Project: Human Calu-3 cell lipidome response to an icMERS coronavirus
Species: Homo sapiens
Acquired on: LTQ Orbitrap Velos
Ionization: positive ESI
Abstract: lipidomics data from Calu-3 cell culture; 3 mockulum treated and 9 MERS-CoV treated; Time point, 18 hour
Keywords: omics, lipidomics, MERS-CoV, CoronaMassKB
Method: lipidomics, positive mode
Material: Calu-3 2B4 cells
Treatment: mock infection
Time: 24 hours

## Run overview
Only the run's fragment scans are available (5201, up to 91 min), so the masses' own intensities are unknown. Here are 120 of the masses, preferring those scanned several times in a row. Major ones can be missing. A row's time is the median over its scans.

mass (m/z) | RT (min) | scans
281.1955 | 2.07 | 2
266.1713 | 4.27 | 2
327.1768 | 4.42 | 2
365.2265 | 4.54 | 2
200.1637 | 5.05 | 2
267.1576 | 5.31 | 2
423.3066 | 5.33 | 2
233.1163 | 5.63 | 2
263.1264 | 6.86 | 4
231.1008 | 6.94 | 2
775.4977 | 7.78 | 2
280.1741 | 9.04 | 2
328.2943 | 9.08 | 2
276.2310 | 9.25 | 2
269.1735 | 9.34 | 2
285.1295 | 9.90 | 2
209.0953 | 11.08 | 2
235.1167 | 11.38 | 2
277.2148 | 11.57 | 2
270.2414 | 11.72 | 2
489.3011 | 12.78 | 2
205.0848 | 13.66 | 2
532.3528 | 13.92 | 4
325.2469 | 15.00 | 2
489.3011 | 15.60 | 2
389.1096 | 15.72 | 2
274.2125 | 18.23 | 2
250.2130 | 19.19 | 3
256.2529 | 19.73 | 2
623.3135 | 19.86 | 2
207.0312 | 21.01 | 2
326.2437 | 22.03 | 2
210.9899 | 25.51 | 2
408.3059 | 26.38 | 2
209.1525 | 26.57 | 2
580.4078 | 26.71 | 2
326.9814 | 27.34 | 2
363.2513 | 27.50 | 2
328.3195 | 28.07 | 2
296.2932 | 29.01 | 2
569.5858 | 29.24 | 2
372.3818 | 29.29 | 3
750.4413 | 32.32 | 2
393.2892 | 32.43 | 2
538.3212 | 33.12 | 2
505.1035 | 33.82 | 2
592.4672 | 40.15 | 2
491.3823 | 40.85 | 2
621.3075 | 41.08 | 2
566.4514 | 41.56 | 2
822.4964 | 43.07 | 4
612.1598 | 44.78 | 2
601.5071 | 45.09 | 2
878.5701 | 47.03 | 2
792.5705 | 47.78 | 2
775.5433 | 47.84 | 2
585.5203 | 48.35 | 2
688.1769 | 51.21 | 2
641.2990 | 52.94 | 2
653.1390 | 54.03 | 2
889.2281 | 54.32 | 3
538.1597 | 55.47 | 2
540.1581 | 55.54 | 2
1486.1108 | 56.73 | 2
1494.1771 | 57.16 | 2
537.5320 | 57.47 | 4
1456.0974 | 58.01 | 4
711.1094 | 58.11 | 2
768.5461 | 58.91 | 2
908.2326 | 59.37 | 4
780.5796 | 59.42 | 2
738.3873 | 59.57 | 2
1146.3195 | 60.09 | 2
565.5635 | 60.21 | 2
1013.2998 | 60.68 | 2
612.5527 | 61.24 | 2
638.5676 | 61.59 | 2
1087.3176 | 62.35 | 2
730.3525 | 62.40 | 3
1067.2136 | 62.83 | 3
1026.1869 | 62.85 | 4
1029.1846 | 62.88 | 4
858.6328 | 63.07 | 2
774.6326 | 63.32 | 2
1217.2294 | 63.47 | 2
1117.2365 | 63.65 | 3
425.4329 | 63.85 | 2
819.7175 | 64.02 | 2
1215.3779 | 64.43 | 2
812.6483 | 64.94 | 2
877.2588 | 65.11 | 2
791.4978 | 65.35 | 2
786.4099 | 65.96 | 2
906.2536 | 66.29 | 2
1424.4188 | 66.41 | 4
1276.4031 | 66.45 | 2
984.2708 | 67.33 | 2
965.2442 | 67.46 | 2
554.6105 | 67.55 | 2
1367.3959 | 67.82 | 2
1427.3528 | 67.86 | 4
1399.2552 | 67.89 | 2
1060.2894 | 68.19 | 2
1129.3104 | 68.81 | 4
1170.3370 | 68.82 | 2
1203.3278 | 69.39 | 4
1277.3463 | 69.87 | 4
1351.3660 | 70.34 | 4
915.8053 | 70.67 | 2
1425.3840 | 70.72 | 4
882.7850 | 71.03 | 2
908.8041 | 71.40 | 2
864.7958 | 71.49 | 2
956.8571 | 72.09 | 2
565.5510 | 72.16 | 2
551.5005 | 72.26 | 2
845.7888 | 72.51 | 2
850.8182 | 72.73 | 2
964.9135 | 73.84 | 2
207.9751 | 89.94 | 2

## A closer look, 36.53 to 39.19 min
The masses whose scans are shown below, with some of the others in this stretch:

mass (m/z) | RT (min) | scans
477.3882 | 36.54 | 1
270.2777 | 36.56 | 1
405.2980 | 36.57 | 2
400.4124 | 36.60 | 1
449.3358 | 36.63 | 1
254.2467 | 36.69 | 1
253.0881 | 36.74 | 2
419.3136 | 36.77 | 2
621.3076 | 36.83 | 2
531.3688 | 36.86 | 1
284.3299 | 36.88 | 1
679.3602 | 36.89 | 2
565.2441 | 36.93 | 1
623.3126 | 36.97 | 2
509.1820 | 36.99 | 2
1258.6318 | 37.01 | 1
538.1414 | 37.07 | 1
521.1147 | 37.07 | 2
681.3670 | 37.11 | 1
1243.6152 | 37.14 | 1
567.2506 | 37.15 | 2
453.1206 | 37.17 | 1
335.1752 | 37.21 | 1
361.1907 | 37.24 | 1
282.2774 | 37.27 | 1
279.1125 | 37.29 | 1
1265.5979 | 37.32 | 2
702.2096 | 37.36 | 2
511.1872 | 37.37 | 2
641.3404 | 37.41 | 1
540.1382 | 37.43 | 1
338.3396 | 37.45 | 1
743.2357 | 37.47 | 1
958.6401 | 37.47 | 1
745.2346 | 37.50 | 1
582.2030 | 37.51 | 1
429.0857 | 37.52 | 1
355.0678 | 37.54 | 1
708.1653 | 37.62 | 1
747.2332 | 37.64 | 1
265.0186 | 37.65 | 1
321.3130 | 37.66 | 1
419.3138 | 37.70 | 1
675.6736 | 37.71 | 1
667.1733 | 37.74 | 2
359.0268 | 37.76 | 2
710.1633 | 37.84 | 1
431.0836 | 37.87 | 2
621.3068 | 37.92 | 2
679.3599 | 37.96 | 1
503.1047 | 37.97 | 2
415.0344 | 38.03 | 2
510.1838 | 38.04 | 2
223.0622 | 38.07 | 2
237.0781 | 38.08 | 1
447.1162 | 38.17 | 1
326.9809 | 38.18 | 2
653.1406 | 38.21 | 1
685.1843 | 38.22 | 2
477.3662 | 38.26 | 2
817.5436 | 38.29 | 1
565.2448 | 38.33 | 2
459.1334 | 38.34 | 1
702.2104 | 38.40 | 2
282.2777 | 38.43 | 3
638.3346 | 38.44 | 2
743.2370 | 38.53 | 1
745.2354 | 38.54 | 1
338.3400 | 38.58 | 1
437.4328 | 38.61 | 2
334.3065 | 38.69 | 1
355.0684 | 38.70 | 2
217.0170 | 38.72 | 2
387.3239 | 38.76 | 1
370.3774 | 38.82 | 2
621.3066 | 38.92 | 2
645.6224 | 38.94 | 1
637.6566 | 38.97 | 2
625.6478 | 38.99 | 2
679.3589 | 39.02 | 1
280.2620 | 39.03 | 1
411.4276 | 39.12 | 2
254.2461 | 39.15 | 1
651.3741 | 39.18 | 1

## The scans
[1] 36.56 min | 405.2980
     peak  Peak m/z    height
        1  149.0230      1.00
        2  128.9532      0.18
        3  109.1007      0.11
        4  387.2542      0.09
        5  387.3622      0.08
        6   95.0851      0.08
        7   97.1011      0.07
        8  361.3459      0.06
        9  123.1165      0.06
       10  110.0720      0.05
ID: Tentative composition C25H41O4+. Estimated probability 0.73. Likely class: Benzene and substituted derivatives. A better scan would help confirm this.
Peaks:
  95.0851 C7H11+
  97.1011 C7H13+
  109.1007 C8H13+
  123.1165 C9H15+
  149.0230 C8H5O3+

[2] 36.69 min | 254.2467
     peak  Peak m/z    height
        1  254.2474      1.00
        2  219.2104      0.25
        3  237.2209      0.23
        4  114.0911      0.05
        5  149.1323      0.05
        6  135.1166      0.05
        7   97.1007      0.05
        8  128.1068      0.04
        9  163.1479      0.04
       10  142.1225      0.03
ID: Likely formula C16H31NO ([M+H]+, ion C16H32NO+). Estimated probability 0.91. Likely class: Fatty Acyls.
Peaks:
  97.1007 C7H13+
  114.0911 C6H12NO+
  128.1068 C7H14NO+
  135.1166 C10H15+
  142.1225 C8H16NO+
  219.2104 C16H27+
  237.2209 C16H29O+
  254.2474 C16H32NO+ precursor

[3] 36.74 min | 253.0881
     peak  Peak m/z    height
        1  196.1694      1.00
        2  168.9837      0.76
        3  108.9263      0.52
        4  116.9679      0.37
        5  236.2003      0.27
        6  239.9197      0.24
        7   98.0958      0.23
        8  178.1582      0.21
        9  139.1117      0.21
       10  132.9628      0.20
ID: Low-mass fragments fit 139.1117 C9H15O+.

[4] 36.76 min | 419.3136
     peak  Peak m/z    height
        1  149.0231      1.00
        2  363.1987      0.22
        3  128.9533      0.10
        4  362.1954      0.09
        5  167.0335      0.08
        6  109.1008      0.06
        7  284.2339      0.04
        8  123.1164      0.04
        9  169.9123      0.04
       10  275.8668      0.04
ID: Likely formula C26H42O4 ([M+H]+, ion C26H43O4+). Estimated probability 0.80. Likely class: Benzene and substituted derivatives.
Candidates for C26H42O4 [M+H]+, with the chance of each:
  13% Diisononyl phthalate, CC(C)CCCCCCOC(=O)c1ccccc1C(=O)OCCCCCCC(C)C
  7% Octyl decyl phthalate, CCCCCCCCCCOC(=O)c1ccccc1C(=O)OCCCCCCCC
  7% Dinonyl phthalate, CCCCCCCCCOC(=O)c1ccccc1C(=O)OCCCCCCCCC
  5% 1-O-heptyl 2-O-(9-methyldecyl) benzene-1,2-dicarboxylate, CCCCCCCOC(=O)c1ccccc1C(=O)OCCCCCCCCC(C)C
  3% bis(2-ethylheptyl) benzene-1,2-dicarboxylate, CCCCCC(CC)COC(=O)c1ccccc1C(=O)OCC(CC)CCCCC
  65% none of these
Peaks:
  109.1008 C8H13+
  123.1164 C9H15+
  149.0231 C8H5O3+
  167.0335 C8H7O4+

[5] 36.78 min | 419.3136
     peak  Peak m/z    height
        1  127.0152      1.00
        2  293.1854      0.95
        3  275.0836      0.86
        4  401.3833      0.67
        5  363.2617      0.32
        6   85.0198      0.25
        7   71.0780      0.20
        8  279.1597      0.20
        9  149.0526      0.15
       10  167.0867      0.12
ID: Ion formula C26H43O4+; adduct and structure open. A better scan would help confirm this. Some main peaks are unassigned, so the spectrum may be mixed.

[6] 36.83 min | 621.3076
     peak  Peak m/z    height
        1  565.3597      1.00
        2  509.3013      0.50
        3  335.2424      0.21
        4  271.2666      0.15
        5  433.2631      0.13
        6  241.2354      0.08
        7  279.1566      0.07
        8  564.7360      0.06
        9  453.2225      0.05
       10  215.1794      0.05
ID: Ion formula C33H51O7P2+; adduct and structure open. A better scan would help confirm this. Some main peaks are unassigned, so the spectrum may be mixed.

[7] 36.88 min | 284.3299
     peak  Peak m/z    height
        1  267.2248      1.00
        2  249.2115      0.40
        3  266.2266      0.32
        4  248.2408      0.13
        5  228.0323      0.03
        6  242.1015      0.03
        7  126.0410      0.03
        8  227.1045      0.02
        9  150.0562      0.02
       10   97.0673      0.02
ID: Tentative composition C19H42N+. A better scan would help confirm this. Some main peaks are unassigned, so the spectrum may be mixed.

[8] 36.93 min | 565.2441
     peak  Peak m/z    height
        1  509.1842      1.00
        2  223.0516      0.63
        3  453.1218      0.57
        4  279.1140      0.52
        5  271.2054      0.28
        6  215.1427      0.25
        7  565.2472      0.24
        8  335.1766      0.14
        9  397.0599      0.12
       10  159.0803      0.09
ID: Tentative composition C29H43O7P2+. Estimated probability 0.58.
Peaks:
  159.0803 C11H11O+
  215.1427 C15H19O+
  223.0516 C11H12O3P+
  271.2054 C19H27O+
  279.1140 C15H20O3P+
  335.1766 C19H28O3P+
  397.0599 C17H19O7P2+
  453.1218 C21H27O7P2+
  509.1842 C25H35O7P2+
  565.2472 C29H43O7P2+ precursor

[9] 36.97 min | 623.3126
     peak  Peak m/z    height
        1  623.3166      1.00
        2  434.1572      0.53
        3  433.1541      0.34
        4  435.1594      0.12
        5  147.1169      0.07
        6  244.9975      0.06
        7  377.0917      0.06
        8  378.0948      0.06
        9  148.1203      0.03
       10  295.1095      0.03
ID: Tentative composition C33H51O7P2+. What was isolated is the M+2 isotope of that ion.

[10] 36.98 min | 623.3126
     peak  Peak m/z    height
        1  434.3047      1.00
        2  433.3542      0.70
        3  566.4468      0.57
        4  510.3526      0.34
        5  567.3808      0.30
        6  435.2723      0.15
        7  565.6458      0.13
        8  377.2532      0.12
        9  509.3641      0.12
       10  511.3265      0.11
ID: Tentative composition C33H51O7P2+. What was isolated is the M+2 isotope of that ion.

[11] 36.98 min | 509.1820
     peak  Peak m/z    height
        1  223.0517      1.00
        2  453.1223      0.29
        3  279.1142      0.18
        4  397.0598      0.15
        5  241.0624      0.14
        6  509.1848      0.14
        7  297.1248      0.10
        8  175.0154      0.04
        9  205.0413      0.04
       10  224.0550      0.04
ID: Reads as metal adduct ion. Estimated probability 0.66.

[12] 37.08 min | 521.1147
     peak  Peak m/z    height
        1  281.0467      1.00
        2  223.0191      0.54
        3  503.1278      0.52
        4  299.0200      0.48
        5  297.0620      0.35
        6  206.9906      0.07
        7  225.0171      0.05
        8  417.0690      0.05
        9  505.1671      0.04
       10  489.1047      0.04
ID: Reads as siloxane background ion. A better scan would help confirm this. Estimated probability 0.93.

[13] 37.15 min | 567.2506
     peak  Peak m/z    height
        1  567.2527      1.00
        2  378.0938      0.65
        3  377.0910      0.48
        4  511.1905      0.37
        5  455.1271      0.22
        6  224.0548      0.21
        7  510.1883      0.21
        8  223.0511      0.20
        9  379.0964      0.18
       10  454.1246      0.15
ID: Losses from the precursor: C4H8 to 511.1905.

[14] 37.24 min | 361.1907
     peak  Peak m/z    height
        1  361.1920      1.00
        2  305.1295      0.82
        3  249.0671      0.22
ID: Tentative composition C21H30O3P+. Estimated probability 0.63. Likely class: Benzene and substituted derivatives.
Candidates for C21H29O3P [M+H]+, with the chance of each:
  19% CC(C)(C)c1ccc(OP(C)(=O)Oc2ccc(C(C)(C)C)cc2)cc1
  3% CC(C)(C)c1ccccc1OP(C)(=O)Oc1ccccc1C(C)(C)C (in silico)
  78% none of these
Peaks:
  249.0671 C13H14O3P+
  305.1295 C17H22O3P+
  361.1920 C21H30O3P+ precursor

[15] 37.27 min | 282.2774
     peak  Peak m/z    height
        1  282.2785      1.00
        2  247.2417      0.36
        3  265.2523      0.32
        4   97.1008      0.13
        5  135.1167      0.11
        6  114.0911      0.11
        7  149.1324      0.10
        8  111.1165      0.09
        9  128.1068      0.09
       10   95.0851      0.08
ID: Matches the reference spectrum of FA 18:1 amide: C18H35NO, ion [M+H]+. Belongs to fatty acid amide.
Peaks:
  95.0851 C7H11+
  97.1008 C7H13+
  111.1165 C8H15+
  114.0911 C6H12NO+
  128.1068 C7H14NO+
  135.1167 C10H15+
  149.1324 C11H17+
  247.2417 C18H31+
  265.2523 C18H33O+
  282.2785 C18H36NO+ precursor

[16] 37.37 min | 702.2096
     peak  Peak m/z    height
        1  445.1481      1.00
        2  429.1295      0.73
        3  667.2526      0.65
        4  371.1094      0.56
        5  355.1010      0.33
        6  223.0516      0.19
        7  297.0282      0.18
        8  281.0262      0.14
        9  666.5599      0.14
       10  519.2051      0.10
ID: Reads as siloxane background ion. A better scan would help confirm this. Estimated probability 0.93.

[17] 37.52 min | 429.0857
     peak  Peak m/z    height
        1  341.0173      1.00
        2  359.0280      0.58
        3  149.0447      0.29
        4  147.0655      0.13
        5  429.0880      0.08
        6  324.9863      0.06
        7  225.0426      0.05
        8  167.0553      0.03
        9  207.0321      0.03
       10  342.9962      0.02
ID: Reads as siloxane background ion. Estimated probability 0.95.

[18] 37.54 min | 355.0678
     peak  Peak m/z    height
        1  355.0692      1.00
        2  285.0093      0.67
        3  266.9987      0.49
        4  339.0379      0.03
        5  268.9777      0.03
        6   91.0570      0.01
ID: Reads as siloxane background ion. Estimated probability 0.95.

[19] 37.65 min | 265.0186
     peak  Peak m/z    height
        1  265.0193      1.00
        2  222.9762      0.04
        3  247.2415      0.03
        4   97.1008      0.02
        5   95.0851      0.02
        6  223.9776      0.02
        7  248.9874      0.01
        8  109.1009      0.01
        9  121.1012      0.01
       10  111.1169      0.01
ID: Not annotated.

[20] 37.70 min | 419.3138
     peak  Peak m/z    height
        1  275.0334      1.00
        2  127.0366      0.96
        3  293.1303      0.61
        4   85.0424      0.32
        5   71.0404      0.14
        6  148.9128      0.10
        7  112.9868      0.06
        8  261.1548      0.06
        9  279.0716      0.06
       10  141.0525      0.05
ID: Ion formula C26H43O4+; adduct and structure open. A better scan would help confirm this. Some main peaks are unassigned, so the spectrum may be mixed.

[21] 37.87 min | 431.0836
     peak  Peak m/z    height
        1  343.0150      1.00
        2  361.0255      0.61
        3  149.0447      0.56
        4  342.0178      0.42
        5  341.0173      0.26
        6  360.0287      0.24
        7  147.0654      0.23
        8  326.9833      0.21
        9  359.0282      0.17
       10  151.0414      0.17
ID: Reads as metal adduct ion. Estimated probability 0.54.

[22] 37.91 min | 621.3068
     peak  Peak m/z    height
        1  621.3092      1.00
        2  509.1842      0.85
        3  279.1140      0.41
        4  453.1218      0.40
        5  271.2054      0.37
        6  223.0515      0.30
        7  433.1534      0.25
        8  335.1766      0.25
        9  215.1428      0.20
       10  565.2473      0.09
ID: Likely formula C33H50O7P2 ([M+H]+, ion C33H51O7P2+). Estimated probability 0.96. Likely class: Benzene and substituted derivatives.
Peaks:
  215.1428 C15H19O+
  223.0515 C11H12O3P+
  271.2054 C19H27O+
  279.1140 C15H20O3P+
  335.1766 C19H28O3P+
  433.1534 C19H31O7P2+
  453.1218 C21H27O7P2+
  509.1842 C25H35O7P2+
  565.2473 C29H43O7P2+
  621.3092 C33H51O7P2+ precursor

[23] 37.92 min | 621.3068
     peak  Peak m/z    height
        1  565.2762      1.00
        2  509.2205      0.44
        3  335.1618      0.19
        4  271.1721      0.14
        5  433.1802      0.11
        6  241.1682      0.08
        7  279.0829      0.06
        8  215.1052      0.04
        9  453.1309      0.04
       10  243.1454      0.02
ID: Ion formula C33H51O7P2+; adduct and structure open. A better scan would help confirm this.

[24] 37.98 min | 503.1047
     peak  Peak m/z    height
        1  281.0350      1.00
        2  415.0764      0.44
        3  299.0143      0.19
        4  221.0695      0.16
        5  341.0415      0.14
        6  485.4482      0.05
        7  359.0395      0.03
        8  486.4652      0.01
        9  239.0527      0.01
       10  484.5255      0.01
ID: Reads as siloxane background ion. A better scan would help confirm this. Estimated probability 0.93.

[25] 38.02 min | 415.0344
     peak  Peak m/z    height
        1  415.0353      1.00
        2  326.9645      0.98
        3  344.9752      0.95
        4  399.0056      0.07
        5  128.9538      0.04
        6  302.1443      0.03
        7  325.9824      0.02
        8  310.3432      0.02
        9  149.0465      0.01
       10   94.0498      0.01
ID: Reads as inorganic or metal-containing ion. Estimated probability 0.80.

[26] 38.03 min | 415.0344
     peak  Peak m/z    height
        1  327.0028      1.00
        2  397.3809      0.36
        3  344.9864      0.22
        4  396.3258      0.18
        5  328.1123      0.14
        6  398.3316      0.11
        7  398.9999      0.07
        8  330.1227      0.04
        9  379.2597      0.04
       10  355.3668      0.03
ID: Reads as inorganic or metal-containing ion. A better scan would help confirm this. Estimated probability 0.78.

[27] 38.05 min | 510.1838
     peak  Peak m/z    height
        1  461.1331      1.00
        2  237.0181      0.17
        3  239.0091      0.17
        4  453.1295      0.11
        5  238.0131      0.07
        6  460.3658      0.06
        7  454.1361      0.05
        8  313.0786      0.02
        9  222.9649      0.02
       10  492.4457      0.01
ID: Tentative formulas, best first: C26H28N3O8+ 0.29.

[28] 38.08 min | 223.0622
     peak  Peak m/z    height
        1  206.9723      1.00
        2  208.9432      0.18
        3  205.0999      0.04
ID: Reads as siloxane background ion. A better scan would help confirm this. Estimated probability 0.93.

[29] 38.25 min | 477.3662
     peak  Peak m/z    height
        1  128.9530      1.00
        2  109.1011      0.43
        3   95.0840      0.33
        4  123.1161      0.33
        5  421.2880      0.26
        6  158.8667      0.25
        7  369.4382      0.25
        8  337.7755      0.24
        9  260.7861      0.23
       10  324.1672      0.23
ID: Tentative composition C28H49N2O4+. A better scan would help confirm this.

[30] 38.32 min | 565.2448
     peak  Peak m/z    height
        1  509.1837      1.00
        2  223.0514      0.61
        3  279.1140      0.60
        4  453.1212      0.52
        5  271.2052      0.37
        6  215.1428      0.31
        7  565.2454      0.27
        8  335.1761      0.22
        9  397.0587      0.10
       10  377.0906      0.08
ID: Tentative composition C29H43O7P2+. Estimated probability 0.58.
Peaks:
  215.1428 C15H19O+
  223.0514 C11H12O3P+
  271.2052 C19H27O+
  279.1140 C15H20O3P+
  335.1761 C19H28O3P+
  377.0906 C15H23O7P2+
  397.0587 C17H19O7P2+
  453.1212 C21H27O7P2+
  509.1837 C25H35O7P2+
  565.2454 C29H43O7P2+ precursor

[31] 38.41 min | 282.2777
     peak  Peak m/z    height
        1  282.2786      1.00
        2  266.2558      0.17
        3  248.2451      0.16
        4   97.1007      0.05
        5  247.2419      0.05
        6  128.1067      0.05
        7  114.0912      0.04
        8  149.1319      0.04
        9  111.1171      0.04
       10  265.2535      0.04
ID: Ion formula C18H36NO+; adduct and structure open.

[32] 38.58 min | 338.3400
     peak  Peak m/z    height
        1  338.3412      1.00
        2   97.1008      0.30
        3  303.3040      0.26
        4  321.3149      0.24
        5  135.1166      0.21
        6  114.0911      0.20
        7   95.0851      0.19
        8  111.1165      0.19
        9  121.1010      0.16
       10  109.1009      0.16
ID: Lipid FA 22:1 amide (C22H43NO, [M+H]+); chains and positions are not fixed. Estimated probability 0.98.
Peaks:
  95.0851 C7H11+
  97.1008 C7H13+
  109.1009 C8H13+
  111.1165 C8H15+
  114.0911 C6H12NO+
  121.1010 C9H13+
  135.1166 C10H15+
  303.3040 C22H39+
  321.3149 C22H41O+
  338.3412 C22H44NO+ precursor

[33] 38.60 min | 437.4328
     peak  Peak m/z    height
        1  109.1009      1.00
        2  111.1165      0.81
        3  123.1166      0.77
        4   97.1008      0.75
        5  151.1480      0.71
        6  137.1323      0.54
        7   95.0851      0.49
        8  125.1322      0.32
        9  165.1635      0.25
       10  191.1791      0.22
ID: Ion formula C29H57O2+; adduct and structure open. Estimated probability 0.96.
Peaks:
  95.0851 C7H11+
  97.1008 C7H13+
  109.1009 C8H13+
  111.1165 C8H15+
  123.1166 C9H15+
  125.1322 C9H17+
  137.1323 C10H17+
  151.1480 C11H19+
  165.1635 C12H21+
  191.1791 C14H23+

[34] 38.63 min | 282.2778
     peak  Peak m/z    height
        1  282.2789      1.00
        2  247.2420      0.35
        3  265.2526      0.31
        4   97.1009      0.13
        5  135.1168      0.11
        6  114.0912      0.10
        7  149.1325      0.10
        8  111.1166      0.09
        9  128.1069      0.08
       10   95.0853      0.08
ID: [M+H]+ of FA 18:1 amide, C18H35NO; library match, given at the level the spectrum supports. Double-bond position and branching are not determined. Belongs to fatty acid amide.
Peaks:
  95.0853 C7H11+
  97.1009 C7H13+
  111.1166 C8H15+
  114.0912 C6H12NO+
  128.1069 C7H14NO+
  135.1168 C10H15+
  149.1325 C11H17+
  247.2420 C18H31+
  265.2526 C18H33O+
  282.2789 C18H36NO+ precursor

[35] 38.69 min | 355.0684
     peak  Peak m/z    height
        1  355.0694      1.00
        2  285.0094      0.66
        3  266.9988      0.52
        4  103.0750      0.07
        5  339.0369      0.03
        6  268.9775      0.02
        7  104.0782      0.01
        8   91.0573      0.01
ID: Reads as siloxane background ion. Estimated probability 0.95.

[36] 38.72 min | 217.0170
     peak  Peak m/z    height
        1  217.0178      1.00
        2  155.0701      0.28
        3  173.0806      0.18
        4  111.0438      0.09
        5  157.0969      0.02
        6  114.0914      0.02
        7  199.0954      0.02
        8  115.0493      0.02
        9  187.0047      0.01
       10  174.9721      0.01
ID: Low-mass fragments fit 111.0438 C6H7O2+.

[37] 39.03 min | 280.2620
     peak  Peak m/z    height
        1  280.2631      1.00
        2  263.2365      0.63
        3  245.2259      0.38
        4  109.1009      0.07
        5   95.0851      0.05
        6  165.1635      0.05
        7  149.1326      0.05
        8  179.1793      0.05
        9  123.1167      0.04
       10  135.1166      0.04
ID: Ion formula C18H34NO+; adduct and structure open. Estimated probability 1.00. Likely class: Fatty Acyls.
Peaks:
  95.0851 C7H11+
  109.1009 C8H13+
  123.1167 C9H15+
  135.1166 C10H15+
  149.1326 C11H17+
  165.1635 C12H21+
  179.1793 C13H23+
  245.2259 C18H29+
  263.2365 C18H31O+
  280.2631 C18H34NO+ precursor

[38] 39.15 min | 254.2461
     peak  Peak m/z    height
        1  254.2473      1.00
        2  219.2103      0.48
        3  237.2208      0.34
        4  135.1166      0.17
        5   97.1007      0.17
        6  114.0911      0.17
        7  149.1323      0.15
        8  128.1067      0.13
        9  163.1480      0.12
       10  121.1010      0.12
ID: Likely formula C16H31NO ([M+H]+, ion C16H32NO+). Estimated probability 0.91. Likely class: Fatty Acyls.
Peaks:
  97.1007 C7H13+
  114.0911 C6H12NO+
  121.1010 C9H13+
  128.1067 C7H14NO+
  135.1166 C10H15+
  219.2103 C16H27+
  237.2208 C16H29O+
  254.2473 C16H32NO+ precursor

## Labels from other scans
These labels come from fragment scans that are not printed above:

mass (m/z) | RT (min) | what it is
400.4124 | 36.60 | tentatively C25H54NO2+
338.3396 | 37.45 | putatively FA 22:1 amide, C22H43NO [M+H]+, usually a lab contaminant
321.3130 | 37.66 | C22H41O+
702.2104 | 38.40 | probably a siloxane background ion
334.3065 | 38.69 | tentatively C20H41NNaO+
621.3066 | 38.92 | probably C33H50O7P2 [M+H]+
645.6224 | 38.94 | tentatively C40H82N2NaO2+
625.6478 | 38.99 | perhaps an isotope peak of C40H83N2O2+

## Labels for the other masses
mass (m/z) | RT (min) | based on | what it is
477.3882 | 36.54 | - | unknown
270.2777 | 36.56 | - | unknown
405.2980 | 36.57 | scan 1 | tentatively C25H41O4+
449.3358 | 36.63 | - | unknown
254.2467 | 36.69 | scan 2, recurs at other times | probably C16H31NO [M+H]+ (perhaps background, or a peak's tail)
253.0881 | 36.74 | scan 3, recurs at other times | unknown (perhaps background, or a peak's tail)
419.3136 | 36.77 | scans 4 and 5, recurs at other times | probably C26H42O4 [M+H]+ (perhaps background, or a peak's tail)
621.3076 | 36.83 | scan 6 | probably C33H51O7P2+ (the spectrum may be mixed)
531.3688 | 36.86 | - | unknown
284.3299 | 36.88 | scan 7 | tentatively C19H42N+ (the spectrum may be mixed)
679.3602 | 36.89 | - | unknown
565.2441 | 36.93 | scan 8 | tentatively C29H43O7P2+
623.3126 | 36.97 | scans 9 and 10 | perhaps an isotope peak of C33H51O7P2+
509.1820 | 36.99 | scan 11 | probably a metal adduct ion
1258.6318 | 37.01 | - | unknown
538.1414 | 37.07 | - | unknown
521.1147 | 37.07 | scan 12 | probably a siloxane background ion
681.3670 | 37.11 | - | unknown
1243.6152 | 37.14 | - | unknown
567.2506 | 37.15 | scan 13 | unknown
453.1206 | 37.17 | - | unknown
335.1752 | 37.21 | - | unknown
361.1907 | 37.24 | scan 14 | tentatively C21H30O3P+
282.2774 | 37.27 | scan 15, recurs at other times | putatively FA 18:1 amide, C18H35NO [M+H]+, usually a lab contaminant (perhaps background, or a peak's tail)
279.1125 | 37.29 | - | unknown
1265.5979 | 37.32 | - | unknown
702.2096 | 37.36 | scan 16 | probably a siloxane background ion
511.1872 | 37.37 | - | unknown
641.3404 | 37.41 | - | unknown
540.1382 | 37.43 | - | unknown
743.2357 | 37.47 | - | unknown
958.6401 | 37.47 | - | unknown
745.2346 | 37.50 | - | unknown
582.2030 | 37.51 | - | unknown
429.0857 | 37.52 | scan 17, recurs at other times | probably a siloxane background ion (perhaps background, or a peak's tail)
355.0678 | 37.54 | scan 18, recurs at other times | probably a siloxane background ion (perhaps background, or a peak's tail)
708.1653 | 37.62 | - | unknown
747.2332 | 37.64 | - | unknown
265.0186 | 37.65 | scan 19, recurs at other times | unknown (perhaps background, or a peak's tail)
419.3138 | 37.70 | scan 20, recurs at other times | probably C26H43O4+ (the spectrum may be mixed) (perhaps background, or a peak's tail)
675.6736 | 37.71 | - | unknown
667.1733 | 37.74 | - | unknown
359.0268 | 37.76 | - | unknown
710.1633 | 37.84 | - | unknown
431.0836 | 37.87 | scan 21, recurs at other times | probably a metal adduct ion (perhaps background, or a peak's tail)
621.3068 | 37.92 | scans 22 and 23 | probably C33H50O7P2 [M+H]+
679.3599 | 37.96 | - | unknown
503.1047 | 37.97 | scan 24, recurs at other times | probably a siloxane background ion (perhaps background, or a peak's tail)
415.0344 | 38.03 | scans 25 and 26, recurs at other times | probably an inorganic or metal-containing ion (perhaps background, or a peak's tail)
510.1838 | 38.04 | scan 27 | unknown
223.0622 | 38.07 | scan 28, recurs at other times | probably a siloxane background ion (perhaps background, or a peak's tail)
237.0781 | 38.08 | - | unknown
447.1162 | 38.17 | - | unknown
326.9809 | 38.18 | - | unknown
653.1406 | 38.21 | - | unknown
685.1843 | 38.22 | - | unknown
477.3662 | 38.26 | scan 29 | tentatively C28H49N2O4+
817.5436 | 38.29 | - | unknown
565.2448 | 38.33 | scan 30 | tentatively C29H43O7P2+
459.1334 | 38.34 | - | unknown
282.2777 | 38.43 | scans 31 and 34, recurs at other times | putatively FA 18:1 amide, C18H35NO [M+H]+, usually a lab contaminant (perhaps background, or a peak's tail)
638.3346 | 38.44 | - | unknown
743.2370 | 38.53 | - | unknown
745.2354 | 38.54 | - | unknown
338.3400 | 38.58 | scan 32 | FA 22:1 amide, C22H43NO [M+H]+, usually a lab contaminant
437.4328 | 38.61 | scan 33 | C29H57O2+
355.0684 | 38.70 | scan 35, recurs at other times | probably a siloxane background ion (perhaps background, or a peak's tail)
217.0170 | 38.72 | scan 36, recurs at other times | unknown (perhaps background, or a peak's tail)
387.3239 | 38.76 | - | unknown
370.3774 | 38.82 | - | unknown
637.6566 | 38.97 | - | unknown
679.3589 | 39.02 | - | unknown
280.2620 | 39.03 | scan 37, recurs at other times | C18H34NO+ (perhaps background, or a peak's tail)
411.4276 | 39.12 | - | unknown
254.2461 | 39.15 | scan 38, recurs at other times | probably C16H31NO [M+H]+ (perhaps background, or a peak's tail)
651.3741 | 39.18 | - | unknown